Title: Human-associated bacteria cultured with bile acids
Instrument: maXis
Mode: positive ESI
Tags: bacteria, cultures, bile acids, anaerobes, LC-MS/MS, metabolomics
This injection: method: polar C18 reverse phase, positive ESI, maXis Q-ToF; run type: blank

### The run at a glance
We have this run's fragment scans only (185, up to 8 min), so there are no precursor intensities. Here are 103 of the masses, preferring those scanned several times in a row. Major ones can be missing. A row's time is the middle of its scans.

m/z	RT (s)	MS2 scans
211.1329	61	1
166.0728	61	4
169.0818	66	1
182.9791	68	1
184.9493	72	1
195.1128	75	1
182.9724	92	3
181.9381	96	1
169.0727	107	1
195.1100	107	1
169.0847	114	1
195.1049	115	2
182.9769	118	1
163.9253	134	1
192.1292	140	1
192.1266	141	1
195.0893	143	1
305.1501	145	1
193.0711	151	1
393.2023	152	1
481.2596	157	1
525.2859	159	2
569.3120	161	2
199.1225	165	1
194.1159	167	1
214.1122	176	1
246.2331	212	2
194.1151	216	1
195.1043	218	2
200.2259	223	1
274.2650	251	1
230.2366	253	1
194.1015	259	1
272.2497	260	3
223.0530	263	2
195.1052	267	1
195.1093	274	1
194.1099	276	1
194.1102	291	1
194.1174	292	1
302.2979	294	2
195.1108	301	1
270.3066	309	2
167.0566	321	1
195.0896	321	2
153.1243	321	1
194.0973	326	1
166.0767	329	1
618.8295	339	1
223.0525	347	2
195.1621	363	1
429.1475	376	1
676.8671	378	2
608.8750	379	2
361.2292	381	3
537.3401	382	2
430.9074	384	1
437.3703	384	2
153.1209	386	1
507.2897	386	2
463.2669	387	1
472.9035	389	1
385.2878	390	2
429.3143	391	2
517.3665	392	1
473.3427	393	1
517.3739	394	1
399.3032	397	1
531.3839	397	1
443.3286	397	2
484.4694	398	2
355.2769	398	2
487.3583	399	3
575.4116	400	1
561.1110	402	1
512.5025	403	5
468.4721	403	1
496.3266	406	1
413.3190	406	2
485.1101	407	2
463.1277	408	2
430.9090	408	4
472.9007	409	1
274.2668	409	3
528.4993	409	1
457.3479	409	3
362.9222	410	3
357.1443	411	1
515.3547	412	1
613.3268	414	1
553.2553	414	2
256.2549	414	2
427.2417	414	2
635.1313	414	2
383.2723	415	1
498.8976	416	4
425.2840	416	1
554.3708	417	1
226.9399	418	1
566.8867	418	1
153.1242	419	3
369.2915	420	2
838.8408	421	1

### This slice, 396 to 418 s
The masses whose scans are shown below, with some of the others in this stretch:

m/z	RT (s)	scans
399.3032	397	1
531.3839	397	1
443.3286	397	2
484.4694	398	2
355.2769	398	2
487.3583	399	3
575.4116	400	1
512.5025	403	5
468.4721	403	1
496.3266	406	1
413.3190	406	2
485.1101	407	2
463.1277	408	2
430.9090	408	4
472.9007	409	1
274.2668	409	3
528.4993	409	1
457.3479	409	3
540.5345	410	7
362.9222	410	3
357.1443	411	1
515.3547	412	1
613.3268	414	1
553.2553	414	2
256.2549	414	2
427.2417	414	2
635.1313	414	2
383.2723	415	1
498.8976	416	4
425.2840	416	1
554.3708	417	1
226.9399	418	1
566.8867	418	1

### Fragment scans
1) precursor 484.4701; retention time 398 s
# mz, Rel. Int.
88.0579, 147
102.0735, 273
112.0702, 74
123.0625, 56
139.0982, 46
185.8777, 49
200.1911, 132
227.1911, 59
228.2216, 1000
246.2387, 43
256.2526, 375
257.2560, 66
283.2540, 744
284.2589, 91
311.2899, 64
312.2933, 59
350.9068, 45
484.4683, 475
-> Best ion formula, uncertain: C30H62NO3+. A better scan would help confirm this. Much of the strong signal is not assigned to this ion.

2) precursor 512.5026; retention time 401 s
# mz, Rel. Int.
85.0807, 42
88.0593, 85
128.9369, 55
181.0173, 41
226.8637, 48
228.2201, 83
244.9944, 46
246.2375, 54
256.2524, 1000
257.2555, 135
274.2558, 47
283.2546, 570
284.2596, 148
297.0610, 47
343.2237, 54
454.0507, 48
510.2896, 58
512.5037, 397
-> Ion formula C32H66NO3+; adduct and structure open. A better scan would help confirm this. Much of the strong signal is not assigned to this ion.

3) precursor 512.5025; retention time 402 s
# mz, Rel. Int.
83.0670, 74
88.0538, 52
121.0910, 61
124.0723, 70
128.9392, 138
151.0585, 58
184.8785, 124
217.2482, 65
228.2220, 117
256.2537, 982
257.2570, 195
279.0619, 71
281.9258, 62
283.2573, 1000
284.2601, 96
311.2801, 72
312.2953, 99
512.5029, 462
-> Best ion formula, uncertain: C32H66NO3+. A better scan would help confirm this. Much of the strong signal is not assigned to this ion.

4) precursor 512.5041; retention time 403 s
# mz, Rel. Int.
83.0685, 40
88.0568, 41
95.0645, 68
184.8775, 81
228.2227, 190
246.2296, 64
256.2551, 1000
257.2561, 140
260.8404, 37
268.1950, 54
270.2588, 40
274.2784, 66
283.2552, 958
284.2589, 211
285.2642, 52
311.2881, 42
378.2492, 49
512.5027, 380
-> Ion formula C32H66NO3+; adduct and structure open. A better scan would help confirm this. Much of the strong signal is not assigned to this ion.

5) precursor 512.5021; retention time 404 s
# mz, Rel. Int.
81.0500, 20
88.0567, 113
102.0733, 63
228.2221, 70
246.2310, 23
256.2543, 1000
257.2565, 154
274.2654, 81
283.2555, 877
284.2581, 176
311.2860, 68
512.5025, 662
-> Best ion formula, uncertain: C32H66NO3+. A better scan would help confirm this. Much of the strong signal is not assigned to this ion.

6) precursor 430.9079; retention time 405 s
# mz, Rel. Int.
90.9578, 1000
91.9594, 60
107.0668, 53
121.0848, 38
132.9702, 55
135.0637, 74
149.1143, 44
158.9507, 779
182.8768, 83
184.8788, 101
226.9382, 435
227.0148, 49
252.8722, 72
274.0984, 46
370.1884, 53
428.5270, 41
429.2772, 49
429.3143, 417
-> Reads as inorganic or metal-containing ion. Confidence 0.80.

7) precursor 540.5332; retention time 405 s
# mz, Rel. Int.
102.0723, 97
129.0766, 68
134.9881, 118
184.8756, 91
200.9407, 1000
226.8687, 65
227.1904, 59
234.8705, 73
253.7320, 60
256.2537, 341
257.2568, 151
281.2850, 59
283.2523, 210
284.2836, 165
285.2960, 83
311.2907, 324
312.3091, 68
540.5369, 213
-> Best ion formula, uncertain: C34H70NO3+. A better scan would help confirm this. Much of the strong signal is not assigned to this ion.

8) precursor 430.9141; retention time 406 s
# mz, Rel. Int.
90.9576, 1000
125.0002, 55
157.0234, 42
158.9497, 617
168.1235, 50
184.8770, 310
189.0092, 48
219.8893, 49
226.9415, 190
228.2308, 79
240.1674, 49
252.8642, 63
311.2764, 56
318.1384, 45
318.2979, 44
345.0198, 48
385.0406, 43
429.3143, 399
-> Reads as salt cluster ion. Confidence 0.80.

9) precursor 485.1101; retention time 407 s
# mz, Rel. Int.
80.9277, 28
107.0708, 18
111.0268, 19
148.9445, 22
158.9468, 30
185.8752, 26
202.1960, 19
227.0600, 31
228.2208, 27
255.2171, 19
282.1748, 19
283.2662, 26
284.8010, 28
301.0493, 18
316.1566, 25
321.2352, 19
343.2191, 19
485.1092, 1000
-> Best ion formula, uncertain: C23H21F3N2NaO3S+. This ion alone may not settle the call.

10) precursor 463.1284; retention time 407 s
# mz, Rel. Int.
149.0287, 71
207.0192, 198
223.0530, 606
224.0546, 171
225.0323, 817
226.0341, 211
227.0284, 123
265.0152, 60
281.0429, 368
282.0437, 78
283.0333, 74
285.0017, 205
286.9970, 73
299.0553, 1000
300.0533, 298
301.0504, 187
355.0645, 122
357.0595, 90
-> Best ion formula, uncertain: C23H22F3N2O3S+. A better scan would help confirm this. Confidence 0.86.
Assigned peaks:
  355.0645 C20H12F3NS+•
  265.0152 C10H8F3O3S+

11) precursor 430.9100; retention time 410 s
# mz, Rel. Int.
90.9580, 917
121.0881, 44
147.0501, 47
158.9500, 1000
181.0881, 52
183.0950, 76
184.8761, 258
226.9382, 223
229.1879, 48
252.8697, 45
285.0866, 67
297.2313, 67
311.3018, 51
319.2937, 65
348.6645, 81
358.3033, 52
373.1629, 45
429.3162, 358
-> Reads as salt cluster ion. Confidence 0.80.

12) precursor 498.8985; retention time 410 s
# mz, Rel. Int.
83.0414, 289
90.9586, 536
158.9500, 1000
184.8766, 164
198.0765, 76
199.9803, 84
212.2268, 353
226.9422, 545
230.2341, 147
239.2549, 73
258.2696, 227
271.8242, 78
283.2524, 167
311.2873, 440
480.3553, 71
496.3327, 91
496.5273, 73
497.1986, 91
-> Reads as salt cluster ion. Confidence 0.80.

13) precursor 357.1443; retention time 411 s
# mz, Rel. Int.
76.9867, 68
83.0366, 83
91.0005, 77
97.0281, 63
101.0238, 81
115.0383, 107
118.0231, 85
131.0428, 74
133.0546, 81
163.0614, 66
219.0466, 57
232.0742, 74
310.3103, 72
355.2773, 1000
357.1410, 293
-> Not annotated.

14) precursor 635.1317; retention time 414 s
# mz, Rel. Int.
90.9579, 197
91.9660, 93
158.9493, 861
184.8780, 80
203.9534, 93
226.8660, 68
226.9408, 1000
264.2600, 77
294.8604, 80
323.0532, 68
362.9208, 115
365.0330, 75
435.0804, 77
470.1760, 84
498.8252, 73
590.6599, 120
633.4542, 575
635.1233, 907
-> Reads as inorganic or metal-containing ion. A better scan would help confirm this. Confidence 0.77.

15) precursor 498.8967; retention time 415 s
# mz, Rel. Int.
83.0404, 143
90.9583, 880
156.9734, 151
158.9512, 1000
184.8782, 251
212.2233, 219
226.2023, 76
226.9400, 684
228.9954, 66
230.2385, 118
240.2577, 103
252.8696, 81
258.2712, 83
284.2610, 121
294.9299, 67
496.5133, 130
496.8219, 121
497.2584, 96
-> Reads as salt cluster ion. Confidence 0.80.

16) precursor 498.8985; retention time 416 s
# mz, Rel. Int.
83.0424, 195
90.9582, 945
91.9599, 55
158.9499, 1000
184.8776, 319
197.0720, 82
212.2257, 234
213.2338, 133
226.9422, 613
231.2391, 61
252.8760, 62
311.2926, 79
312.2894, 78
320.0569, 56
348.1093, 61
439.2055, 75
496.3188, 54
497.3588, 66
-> Reads as salt cluster ion. Confidence 0.80.

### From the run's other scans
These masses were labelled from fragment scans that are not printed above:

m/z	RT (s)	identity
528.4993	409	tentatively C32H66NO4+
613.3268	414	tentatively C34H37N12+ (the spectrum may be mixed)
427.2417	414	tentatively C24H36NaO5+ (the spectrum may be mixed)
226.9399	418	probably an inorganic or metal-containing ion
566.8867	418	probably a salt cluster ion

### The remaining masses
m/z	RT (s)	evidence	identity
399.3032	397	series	likely an ethoxylated polymer, one of a series with steps of C2H4O
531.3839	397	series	likely an ethoxylated polymer, one of a series with steps of C2H4O
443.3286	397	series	likely an ethoxylated polymer, one of a series with steps of C2H4O
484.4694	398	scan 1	tentatively C30H62NO3+ (the spectrum may be mixed)
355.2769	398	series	likely an ethoxylated polymer, one of a series with steps of C2H4O
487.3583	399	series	likely an ethoxylated polymer, one of a series with steps of C2H4O
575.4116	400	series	likely an ethoxylated polymer, one of a series with steps of C2H4O
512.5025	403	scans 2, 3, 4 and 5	probably C32H66NO3+ (the spectrum may be mixed)
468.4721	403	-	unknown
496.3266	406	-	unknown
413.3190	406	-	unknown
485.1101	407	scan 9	tentatively C23H21F3N2NaO3S+
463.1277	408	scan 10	tentatively C23H22F3N2O3S+
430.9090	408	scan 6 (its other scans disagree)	probably an inorganic or metal-containing ion
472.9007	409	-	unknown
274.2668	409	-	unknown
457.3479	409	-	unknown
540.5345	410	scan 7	tentatively C34H70NO3+ (the spectrum may be mixed)
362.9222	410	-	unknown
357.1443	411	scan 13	unknown
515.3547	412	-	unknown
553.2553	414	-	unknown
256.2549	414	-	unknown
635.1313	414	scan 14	probably an inorganic or metal-containing ion
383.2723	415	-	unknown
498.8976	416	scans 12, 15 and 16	probably a salt cluster ion
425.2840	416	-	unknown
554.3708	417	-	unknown